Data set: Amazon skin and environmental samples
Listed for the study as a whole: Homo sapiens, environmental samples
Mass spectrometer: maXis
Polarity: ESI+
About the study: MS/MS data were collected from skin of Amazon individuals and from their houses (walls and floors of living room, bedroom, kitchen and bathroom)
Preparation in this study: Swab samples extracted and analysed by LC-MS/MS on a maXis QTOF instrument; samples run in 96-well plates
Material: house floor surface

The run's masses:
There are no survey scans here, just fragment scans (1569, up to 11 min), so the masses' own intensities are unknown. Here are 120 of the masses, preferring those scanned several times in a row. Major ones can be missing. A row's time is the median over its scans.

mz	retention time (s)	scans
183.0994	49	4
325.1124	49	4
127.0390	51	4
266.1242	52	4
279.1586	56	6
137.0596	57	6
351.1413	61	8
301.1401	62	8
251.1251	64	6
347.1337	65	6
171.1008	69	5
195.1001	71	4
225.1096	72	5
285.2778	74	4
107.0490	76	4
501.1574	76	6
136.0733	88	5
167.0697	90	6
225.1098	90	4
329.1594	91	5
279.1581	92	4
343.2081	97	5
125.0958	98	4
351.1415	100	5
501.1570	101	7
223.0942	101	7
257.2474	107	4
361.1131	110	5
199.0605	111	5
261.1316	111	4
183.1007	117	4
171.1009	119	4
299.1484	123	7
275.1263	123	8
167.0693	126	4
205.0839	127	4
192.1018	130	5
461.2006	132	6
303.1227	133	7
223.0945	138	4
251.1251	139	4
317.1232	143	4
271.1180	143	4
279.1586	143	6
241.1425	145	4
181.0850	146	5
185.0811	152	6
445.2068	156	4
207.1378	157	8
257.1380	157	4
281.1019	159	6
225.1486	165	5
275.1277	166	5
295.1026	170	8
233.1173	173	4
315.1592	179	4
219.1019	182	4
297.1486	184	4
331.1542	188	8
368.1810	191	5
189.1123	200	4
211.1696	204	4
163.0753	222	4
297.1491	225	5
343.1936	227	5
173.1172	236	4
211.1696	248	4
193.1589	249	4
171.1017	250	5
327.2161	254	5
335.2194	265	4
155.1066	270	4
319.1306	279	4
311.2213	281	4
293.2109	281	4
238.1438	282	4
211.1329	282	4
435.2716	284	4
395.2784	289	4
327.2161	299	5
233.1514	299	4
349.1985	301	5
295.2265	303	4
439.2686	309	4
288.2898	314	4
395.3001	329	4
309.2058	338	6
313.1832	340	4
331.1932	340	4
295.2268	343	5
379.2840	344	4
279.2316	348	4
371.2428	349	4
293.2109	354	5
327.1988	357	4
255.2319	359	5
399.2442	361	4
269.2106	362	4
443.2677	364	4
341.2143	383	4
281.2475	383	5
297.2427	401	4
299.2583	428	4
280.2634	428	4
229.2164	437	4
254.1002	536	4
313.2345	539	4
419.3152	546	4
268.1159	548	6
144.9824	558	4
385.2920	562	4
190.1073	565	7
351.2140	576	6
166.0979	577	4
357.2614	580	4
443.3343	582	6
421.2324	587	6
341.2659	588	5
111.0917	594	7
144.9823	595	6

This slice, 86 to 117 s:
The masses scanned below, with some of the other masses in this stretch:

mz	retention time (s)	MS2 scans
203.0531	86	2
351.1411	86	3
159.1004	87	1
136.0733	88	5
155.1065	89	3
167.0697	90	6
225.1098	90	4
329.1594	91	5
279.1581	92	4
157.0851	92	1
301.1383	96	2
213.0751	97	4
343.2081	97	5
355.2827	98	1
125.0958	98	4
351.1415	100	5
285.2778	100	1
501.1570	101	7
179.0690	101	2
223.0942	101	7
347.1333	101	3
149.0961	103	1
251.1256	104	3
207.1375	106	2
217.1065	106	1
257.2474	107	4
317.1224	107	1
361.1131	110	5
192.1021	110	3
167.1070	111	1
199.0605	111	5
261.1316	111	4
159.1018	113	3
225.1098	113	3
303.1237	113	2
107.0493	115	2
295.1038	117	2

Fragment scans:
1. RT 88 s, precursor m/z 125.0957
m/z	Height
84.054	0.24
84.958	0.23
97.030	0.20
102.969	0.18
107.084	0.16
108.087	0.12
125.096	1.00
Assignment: The ion is C8H13O+. A better scan would help confirm this.

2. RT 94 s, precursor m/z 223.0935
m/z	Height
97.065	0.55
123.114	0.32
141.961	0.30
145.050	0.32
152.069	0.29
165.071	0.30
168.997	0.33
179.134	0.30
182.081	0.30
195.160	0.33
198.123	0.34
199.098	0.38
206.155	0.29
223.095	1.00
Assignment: Ion formula probably C10H16NaO4+. A better scan would help confirm this. Much of the strong signal is not assigned to this ion.

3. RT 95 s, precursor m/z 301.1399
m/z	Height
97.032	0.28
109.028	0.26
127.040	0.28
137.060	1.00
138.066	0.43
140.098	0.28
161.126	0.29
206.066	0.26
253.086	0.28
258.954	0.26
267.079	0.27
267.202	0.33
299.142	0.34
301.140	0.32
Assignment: Ion formula probably C16H22NaO4+. A better scan would help confirm this. Much of the strong signal is not assigned to this ion.

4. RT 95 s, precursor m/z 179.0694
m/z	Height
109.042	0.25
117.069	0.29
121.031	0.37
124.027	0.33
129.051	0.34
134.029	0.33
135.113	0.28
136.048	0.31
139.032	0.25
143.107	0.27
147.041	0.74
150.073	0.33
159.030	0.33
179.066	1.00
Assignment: No annotation.

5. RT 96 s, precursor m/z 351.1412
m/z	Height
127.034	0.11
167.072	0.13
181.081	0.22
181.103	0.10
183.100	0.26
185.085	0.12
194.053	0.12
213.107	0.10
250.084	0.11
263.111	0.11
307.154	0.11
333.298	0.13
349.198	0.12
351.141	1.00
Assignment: The ion is C16H24NaO7+. This ion alone may not settle the call.

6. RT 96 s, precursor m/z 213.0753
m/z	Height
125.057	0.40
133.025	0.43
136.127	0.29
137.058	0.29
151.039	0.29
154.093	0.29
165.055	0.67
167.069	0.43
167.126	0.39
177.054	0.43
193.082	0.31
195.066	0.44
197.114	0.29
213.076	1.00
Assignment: The ion is C10H13O5+. Much of the strong signal is not assigned to this ion.

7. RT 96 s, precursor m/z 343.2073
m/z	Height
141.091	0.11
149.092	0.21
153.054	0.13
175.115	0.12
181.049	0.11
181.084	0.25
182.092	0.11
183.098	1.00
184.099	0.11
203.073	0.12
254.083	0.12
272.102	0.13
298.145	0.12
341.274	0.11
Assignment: No confident match or formula.

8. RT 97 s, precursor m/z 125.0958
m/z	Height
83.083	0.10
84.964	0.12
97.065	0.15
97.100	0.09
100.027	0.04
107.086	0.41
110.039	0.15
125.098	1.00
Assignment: Mass differences fit H2O to 107.086, CO to 97.100, C2H4 to 97.065. By mass alone: 107.086 C8H11+, 97.100 C7H13+, 97.065 C6H9O+.

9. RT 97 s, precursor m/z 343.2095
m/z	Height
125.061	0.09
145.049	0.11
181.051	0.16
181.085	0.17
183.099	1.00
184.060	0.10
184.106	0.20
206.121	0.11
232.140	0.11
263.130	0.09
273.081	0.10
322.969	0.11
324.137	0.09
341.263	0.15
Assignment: Ion formula probably C16H32NaO6+.
Peaks:
- m/z 183.099 C8H16NaO3+
- m/z 181.085 C8H14NaO3+
- m/z 145.049 C6H9O4+
- m/z 125.061 C7H9O2+

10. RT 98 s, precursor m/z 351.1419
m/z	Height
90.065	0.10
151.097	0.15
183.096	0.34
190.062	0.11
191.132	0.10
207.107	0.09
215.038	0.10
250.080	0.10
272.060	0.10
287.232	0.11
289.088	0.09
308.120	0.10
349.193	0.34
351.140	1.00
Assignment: The ion is C16H24NaO7+. This ion alone may not settle the call.

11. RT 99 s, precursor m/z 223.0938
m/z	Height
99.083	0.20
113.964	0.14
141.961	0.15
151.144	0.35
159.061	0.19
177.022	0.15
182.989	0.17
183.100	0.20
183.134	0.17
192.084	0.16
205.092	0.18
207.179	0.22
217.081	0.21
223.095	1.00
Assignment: Ion formula probably C10H16NaO4+. A better scan would help confirm this. Much of the strong signal is not assigned to this ion.

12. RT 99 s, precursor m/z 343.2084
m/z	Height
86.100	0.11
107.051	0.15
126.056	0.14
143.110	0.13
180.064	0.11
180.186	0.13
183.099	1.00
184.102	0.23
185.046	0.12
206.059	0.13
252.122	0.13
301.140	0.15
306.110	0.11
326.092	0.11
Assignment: Ion formula probably C16H32NaO6+. A better scan would help confirm this. Much of the strong signal is not assigned to this ion.

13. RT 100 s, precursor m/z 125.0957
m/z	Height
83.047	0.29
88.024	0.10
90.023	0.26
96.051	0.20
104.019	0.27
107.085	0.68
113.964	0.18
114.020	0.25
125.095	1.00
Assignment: Ion formula probably C8H13O+.

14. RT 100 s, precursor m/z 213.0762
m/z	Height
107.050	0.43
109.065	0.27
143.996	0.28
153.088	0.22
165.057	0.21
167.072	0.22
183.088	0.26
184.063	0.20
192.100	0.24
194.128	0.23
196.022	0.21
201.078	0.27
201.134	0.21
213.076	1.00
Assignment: Ion formula probably C10H13O5+. Much of the strong signal is not assigned to this ion.

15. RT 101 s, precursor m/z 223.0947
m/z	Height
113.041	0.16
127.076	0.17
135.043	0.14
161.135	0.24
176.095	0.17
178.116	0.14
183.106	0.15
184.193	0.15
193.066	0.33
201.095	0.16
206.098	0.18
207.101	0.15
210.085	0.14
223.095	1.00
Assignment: Ion formula probably C10H16NaO4+. A better scan would help confirm this. Much of the strong signal is not assigned to this ion.

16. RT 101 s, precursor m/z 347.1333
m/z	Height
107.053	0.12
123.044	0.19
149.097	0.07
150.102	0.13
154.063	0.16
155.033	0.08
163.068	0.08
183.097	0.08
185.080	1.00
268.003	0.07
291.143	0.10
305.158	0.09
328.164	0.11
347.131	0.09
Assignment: C15H23O9+; most likely C15H22O9 as [M+H]+. No structure assigned.
Peaks:
- m/z 347.131 C15H23O9+ precursor
- m/z 291.143 C13H23O7+ (loss of C2O2)
- m/z 185.080 C9H13O4+
- m/z 154.063 C8H10O3+•
- m/z 149.097 C10H13O+
- m/z 123.044 C7H7O2+

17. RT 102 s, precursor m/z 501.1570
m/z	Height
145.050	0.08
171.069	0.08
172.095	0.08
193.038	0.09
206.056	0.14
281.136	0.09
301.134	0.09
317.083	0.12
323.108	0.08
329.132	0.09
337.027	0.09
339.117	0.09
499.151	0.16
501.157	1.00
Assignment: Ion formula probably C20H30NaO13+. This ion alone may not settle the call.

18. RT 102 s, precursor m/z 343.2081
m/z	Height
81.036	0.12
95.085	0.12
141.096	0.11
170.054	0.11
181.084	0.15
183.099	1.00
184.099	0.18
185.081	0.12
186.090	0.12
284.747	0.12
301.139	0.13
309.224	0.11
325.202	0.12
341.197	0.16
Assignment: Ion formula probably C16H32NaO6+. A better scan would help confirm this.
Peaks:
- m/z 185.081 C9H13O4+
- m/z 183.099 C8H16NaO3+
- m/z 181.084 C8H14NaO3+
- m/z 95.085 C7H11+

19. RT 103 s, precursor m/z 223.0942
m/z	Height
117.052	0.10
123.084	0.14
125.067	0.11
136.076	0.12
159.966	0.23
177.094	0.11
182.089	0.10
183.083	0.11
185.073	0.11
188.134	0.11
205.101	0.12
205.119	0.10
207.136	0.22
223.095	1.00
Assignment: Ion formula probably C10H16NaO4+. A better scan would help confirm this. Much of the strong signal is not assigned to this ion.

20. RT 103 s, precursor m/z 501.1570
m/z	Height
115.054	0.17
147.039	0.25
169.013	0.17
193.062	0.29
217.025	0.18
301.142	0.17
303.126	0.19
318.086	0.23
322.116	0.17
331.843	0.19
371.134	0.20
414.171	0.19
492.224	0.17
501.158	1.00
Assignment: Ion formula probably C20H30NaO13+. This ion alone may not settle the call.

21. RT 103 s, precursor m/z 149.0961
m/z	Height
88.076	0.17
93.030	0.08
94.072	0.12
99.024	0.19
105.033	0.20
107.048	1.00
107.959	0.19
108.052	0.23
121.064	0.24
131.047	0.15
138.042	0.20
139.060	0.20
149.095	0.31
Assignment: C10H13O+; most likely C10H12O as [M+H]+. No structure assigned.

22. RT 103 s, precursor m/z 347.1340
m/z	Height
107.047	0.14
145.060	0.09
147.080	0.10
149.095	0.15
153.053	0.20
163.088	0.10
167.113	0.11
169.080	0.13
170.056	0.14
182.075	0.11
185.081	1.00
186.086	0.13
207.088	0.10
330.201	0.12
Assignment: The ion is C15H23O9+. A better scan would help confirm this.

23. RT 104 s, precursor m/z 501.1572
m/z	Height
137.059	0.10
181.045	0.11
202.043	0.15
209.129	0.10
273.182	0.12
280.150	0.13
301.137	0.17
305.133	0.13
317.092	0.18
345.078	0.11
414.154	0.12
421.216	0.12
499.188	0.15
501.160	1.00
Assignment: Ion formula probably C20H30NaO13+. This ion alone may not settle the call.

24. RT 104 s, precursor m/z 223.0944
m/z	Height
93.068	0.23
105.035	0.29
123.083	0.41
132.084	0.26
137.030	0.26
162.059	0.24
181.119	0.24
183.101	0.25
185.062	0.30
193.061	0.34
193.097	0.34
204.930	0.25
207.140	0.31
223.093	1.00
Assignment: Ion formula probably C10H16NaO4+. A better scan would help confirm this. Much of the strong signal is not assigned to this ion.

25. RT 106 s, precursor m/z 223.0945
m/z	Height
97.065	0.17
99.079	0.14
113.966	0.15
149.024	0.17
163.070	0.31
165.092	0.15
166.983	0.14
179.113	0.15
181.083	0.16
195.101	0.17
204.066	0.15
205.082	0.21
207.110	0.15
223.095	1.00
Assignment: Ion formula probably C10H16NaO4+. A better scan would help confirm this. Much of the strong signal is not assigned to this ion.

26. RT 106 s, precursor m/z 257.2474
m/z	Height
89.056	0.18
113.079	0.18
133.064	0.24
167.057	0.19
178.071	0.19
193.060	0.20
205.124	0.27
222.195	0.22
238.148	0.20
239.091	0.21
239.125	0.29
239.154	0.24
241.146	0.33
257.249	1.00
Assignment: Ion formula probably C16H33O2+. A better scan would help confirm this. Much of the strong signal is not assigned to this ion.

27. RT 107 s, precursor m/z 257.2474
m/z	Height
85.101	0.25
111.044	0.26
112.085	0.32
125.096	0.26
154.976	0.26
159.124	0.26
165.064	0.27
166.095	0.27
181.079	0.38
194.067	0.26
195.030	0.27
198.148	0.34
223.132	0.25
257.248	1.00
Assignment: Ion formula probably C16H33O2+. A better scan would help confirm this. Much of the strong signal is not assigned to this ion.

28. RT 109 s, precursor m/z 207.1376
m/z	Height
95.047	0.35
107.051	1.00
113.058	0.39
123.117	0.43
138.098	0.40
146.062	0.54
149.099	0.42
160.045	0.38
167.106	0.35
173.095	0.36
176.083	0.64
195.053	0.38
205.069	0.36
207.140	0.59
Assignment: Ion formula probably C13H19O2+. Much of the strong signal is not assigned to this ion.

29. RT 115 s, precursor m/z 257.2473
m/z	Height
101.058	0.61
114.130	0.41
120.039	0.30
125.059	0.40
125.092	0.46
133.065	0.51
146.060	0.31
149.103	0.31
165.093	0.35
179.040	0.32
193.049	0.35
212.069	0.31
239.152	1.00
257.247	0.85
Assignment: Ion formula probably C16H33O2+. A better scan would help confirm this. Much of the strong signal is not assigned to this ion.

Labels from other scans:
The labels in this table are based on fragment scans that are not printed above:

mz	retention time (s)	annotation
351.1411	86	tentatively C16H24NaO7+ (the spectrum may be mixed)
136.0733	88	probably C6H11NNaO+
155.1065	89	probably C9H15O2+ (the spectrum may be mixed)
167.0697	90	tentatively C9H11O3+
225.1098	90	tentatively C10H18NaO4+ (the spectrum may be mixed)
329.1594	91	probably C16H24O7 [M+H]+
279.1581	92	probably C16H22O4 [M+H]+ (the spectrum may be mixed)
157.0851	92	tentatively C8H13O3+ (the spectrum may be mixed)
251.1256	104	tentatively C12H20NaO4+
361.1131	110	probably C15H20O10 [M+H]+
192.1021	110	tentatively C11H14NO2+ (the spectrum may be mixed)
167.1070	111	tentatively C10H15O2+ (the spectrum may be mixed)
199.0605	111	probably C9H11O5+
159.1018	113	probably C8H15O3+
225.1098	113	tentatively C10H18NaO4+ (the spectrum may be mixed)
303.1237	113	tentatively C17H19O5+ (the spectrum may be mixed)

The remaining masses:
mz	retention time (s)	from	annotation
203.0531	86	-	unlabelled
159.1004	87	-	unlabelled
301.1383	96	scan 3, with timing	probably [M+Na]+ of the molecule that gives 279.1581 (C16H22O4)
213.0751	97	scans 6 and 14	probably C10H13O5+ (the spectrum may be mixed)
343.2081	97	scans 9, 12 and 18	tentatively C16H32NaO6+
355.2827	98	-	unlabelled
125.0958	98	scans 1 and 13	probably C8H13O+
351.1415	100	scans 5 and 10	probably C16H24NaO7+
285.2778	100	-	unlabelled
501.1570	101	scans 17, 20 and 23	tentatively C20H30NaO13+
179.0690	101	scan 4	unlabelled
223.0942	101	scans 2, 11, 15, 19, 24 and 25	tentatively C10H16NaO4+ (the spectrum may be mixed)
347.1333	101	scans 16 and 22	probably C15H22O9 [M+H]+
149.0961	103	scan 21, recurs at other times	probably C10H12O [M+H]+ (perhaps background, or a peak's tail)
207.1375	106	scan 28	tentatively C13H19O2+ (the spectrum may be mixed)
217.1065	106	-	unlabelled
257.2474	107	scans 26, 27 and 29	tentatively C16H33O2+ (the spectrum may be mixed)
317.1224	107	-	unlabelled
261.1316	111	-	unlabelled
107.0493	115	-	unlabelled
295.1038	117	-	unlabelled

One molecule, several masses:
- At 92 s, 2 masses probably come from one molecule, C16H22O4: 279.1581 [M+H]+ and 301.1383 [M+Na]+.